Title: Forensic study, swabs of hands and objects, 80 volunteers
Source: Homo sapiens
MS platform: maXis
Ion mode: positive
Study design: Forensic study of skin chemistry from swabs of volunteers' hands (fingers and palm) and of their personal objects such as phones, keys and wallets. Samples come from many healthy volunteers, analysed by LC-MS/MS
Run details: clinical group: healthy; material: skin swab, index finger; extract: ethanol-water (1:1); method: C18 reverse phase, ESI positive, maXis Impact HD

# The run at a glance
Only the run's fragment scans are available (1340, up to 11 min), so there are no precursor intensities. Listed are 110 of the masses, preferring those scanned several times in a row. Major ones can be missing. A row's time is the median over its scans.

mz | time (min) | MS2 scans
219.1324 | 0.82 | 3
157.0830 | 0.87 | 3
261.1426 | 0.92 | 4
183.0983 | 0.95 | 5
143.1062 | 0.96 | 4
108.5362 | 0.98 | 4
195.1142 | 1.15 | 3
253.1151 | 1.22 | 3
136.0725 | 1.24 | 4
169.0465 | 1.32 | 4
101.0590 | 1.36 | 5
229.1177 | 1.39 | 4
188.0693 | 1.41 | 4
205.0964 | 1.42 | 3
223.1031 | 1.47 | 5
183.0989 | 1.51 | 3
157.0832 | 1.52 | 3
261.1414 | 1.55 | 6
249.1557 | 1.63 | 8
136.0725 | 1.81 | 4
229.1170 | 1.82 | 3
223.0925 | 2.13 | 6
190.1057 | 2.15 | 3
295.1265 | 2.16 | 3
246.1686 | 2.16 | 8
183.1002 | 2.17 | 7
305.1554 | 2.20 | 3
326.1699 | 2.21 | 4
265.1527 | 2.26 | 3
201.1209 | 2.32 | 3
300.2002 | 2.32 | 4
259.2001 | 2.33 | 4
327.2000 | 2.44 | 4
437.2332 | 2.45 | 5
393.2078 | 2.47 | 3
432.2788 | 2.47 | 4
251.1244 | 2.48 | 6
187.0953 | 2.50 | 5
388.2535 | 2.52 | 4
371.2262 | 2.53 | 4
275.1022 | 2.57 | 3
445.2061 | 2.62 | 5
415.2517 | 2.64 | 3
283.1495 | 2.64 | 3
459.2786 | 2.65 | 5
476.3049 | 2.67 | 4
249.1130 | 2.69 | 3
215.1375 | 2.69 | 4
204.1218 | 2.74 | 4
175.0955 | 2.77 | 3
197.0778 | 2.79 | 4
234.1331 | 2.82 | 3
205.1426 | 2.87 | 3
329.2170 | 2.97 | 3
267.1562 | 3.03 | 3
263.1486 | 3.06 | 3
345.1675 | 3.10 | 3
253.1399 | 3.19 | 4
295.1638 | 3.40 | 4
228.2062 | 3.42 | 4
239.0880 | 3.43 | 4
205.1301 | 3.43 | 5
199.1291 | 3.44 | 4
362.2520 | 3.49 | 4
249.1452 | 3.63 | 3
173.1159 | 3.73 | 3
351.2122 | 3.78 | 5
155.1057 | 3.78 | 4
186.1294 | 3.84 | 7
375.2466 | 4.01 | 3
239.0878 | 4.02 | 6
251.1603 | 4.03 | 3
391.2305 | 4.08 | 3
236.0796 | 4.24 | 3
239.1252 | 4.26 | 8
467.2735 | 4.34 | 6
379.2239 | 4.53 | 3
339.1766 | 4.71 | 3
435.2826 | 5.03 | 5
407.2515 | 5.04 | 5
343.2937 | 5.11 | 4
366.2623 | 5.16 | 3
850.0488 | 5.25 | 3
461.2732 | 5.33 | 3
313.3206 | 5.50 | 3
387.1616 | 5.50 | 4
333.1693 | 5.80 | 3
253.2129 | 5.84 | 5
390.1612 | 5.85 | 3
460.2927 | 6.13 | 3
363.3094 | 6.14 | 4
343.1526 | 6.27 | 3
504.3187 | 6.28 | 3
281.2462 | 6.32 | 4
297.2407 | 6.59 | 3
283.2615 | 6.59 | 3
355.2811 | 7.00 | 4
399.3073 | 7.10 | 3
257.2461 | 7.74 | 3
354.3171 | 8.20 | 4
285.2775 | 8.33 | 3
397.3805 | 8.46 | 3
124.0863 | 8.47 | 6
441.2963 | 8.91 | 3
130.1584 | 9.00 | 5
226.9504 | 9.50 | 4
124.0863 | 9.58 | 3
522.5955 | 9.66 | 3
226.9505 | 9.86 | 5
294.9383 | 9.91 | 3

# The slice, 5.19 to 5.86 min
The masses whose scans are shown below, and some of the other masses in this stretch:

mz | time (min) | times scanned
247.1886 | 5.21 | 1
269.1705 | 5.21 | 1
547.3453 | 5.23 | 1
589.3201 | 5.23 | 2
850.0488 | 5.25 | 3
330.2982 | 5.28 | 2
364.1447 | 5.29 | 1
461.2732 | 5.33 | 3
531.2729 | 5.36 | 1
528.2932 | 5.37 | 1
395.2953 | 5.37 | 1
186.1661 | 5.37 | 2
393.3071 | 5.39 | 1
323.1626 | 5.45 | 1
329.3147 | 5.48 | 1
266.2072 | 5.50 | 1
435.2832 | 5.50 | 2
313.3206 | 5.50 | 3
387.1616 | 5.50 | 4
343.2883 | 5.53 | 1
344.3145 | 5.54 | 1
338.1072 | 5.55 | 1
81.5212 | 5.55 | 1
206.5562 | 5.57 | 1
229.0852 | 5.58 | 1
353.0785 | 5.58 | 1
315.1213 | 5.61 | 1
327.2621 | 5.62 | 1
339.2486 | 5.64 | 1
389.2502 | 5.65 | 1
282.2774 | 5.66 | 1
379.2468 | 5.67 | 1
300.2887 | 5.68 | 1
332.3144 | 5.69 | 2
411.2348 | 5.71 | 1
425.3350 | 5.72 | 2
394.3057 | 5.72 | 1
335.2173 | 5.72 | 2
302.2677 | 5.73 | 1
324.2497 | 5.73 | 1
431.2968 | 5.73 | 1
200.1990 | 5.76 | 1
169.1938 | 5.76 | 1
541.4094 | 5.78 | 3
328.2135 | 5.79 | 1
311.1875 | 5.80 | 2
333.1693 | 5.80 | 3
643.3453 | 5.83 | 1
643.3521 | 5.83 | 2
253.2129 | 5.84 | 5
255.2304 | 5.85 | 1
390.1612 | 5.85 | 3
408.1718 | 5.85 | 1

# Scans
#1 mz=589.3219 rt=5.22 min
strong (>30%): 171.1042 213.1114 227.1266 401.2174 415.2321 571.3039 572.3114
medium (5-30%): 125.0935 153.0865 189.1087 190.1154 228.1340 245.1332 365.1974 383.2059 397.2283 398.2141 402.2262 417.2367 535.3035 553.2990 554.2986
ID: The ion is C29H49O12+. A better scan would help confirm this.

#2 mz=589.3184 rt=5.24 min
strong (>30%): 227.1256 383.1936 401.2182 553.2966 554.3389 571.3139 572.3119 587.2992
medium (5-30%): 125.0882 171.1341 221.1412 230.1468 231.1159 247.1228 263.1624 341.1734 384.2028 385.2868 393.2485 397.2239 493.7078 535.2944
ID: The ion is C29H49O12+. A better scan would help confirm this.

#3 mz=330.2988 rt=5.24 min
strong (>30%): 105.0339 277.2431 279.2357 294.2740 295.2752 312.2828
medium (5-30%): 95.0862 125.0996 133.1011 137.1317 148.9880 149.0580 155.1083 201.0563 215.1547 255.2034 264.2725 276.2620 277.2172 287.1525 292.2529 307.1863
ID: Ion formula probably C19H40NO3+. A better scan would help confirm this. Much of the strong signal is not assigned to this ion.

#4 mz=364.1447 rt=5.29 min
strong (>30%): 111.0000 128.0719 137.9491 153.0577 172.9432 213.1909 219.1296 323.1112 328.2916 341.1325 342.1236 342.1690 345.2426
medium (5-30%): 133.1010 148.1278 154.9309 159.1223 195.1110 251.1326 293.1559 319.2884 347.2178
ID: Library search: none. Formula: undetermined. Small ions: 133.1010 C10H13+.

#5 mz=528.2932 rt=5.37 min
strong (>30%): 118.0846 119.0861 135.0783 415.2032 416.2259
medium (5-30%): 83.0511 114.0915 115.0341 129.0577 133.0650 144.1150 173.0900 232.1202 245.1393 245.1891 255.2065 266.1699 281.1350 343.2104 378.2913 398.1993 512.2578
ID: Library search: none. Formula: undetermined. Small ions: 119.0861 C9H11+, 114.0915 C6H12NO+.

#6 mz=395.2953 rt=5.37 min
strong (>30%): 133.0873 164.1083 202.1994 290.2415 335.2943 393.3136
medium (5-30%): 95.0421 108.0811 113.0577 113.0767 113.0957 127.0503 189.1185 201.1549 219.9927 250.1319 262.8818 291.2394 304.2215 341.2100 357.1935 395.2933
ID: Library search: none. Formula: undetermined. Small ions: 108.0811 C7H10N+.

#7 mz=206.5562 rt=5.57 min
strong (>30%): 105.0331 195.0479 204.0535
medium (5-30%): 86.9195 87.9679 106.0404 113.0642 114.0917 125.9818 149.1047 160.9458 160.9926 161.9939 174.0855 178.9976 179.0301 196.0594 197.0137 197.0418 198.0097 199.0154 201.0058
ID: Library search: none. Formula: undetermined.

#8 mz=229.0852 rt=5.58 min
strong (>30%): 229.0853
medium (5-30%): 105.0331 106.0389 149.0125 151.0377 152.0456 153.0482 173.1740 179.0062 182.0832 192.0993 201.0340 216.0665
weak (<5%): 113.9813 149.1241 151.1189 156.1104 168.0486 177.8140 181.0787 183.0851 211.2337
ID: Likely formula C14H12O3 ([M+H]+, ion C14H13O3+).

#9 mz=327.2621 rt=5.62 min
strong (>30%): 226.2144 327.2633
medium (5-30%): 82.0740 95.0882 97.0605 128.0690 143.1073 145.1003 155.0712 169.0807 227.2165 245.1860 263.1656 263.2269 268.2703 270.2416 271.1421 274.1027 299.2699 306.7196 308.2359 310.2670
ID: Likely formula C18H34N2O3 ([M+H]+, ion C18H35N2O3+). A better scan would help confirm this.
Assigned peaks:
327.2633 precursor
299.2699 C17H35N2O2+ (loss of CO)
270.2416 C16H32NO2+ (loss of C2H3NO)
245.1860 C12H25N2O3+ (loss of C6H10)
226.2144 C14H28NO+ (loss of C4H7NO2)
145.1003 C11H13+
143.1073 C8H15O2+ (loss of C10H20N2O)

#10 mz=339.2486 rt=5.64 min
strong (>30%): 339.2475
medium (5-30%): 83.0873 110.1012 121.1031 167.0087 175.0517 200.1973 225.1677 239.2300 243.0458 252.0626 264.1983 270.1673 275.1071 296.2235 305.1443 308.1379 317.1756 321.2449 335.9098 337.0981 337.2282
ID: The ion is C18H36NaO4+. Another ion of the same compound would help confirm this. Much of the strong signal is not assigned to this ion.

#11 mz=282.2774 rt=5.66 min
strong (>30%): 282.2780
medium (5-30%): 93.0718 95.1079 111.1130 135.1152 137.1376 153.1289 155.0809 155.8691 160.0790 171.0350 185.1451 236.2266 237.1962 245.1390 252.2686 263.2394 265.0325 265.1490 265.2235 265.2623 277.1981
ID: Ion formula probably C18H36NO+. Much of the strong signal is not assigned to this ion.

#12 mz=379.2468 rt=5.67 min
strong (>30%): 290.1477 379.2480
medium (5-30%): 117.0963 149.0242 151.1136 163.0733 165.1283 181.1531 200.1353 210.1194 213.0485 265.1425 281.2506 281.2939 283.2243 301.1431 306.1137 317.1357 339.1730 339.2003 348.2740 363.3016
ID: Ion formula probably C22H35O5+. Much of the strong signal is not assigned to this ion.

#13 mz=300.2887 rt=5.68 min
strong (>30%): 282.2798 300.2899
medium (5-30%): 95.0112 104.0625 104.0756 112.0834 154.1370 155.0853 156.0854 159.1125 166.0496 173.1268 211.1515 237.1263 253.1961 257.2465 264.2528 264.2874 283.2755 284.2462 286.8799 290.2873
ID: The ion is C18H38NO2+.

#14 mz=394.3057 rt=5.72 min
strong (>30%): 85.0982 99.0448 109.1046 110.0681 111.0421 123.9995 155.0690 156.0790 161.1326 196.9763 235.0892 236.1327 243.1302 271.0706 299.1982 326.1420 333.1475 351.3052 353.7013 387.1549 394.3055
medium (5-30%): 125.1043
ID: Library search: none. Formula: undetermined. Small ions: 161.1326 C12H17+, 99.0448 C5H7O2+.

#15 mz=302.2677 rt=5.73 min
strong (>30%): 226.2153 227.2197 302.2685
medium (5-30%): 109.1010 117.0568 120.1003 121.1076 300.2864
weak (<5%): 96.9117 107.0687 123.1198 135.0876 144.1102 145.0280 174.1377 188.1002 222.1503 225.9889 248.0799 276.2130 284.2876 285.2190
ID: Ion formula probably C17H36NO3+.
Assigned peaks:
302.2685 precursor
226.2153 C14H28NO+ (loss of C3H8O2)
109.1010 C8H13+

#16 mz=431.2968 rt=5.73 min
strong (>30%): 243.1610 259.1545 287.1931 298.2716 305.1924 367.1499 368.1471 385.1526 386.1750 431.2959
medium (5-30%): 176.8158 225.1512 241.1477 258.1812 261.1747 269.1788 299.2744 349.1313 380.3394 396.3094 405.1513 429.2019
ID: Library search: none. Formula: undetermined.

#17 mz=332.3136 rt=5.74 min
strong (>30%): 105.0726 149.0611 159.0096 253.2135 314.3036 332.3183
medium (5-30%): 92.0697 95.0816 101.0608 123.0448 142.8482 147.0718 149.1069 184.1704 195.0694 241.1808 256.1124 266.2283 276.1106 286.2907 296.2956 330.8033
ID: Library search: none. Formula: undetermined. Mass differences fit H2O to 314.3036. Small ions: 123.0448 C7H7O2+, 92.0697 C3H10NO2+.

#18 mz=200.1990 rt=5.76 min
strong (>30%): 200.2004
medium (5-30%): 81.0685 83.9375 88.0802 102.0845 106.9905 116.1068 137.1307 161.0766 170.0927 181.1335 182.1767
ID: Ion formula probably C12H26NO+. A better scan would help confirm this.

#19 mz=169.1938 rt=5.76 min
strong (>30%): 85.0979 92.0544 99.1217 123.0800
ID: Ion formula probably C12H25+. A better scan would help confirm this. Much of the strong signal is not assigned to this ion.

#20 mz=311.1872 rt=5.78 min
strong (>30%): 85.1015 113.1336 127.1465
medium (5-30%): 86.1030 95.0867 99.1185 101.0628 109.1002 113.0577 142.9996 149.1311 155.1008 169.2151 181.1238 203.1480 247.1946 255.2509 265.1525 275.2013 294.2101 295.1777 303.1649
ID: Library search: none. Formula: undetermined. Small ions: 109.1002 C8H13+, 85.1015 C6H13+.

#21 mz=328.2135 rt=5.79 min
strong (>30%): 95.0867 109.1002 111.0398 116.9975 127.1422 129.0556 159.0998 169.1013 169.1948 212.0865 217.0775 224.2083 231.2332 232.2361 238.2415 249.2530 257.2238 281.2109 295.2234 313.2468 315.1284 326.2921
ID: Ion formula probably C17H30NO5+. This spectrum alone may not be enough to confirm it. Much of the strong signal is not assigned to this ion.

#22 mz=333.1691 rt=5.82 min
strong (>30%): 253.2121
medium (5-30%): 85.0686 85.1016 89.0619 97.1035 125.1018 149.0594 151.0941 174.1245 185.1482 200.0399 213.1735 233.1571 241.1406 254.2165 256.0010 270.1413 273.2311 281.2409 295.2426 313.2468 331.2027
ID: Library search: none. Formula: undetermined. Mass differences fit SO3 to 253.2121. Small ions: 85.1016 C6H13+.

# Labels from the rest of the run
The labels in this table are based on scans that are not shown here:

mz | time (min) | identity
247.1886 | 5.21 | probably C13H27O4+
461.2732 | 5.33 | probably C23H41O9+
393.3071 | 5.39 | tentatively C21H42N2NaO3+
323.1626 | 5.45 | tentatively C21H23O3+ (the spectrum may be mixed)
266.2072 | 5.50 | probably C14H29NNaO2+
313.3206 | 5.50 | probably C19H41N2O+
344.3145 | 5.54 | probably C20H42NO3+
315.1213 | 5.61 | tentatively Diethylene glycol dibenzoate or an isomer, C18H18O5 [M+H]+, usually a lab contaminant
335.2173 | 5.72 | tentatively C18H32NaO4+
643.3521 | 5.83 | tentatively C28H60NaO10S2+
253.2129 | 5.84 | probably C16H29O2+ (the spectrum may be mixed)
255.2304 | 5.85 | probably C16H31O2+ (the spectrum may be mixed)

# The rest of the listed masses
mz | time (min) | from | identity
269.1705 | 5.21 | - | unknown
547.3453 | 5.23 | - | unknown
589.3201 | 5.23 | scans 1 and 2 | probably C29H49O12+
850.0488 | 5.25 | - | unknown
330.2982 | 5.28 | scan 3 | tentatively C19H40NO3+ (the spectrum may be mixed)
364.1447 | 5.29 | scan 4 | unknown
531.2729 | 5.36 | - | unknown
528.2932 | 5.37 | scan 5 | unknown
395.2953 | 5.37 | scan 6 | unknown
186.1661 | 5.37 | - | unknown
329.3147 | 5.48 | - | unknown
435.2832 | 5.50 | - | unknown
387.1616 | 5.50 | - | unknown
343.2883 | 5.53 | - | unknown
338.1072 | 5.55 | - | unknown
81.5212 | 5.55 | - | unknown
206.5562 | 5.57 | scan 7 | unknown
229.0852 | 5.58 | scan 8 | probably C14H12O3 [M+H]+
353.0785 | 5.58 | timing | probably [M+K]+ of the molecule that gives 315.1213 (tentatively Diethylene glycol dibenzoate or an isomer), usually a lab contaminant
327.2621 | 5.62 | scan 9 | probably C18H34N2O3 [M+H]+
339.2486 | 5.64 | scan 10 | probably C18H36NaO4+ (the spectrum may be mixed)
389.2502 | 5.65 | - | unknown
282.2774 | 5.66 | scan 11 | tentatively C18H36NO+ (the spectrum may be mixed)
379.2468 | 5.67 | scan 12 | tentatively C22H35O5+ (the spectrum may be mixed)
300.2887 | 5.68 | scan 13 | probably C18H38NO2+
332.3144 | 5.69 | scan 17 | unknown
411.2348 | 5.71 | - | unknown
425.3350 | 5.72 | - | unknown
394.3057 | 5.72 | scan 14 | unknown
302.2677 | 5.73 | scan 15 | tentatively C17H36NO3+
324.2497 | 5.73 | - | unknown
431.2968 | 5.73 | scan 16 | unknown
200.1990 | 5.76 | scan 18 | tentatively C12H26NO+
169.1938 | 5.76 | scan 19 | tentatively C12H25+ (the spectrum may be mixed)
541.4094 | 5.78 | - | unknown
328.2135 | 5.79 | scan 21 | tentatively C17H30NO5+ (the spectrum may be mixed)
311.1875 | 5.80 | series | probably an ethoxylated polymer, one of a series 44.026 Da apart in neutral mass
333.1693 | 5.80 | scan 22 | unknown
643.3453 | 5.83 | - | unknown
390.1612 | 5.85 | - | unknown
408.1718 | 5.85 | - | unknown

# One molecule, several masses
- At 5.61 min, 2 masses probably come from one molecule, tentatively Diethylene glycol dibenzoate or an isomer (C18H18O5), usually a lab contaminant: 315.1213 [M+H]+ and 353.0785 [M+K]+.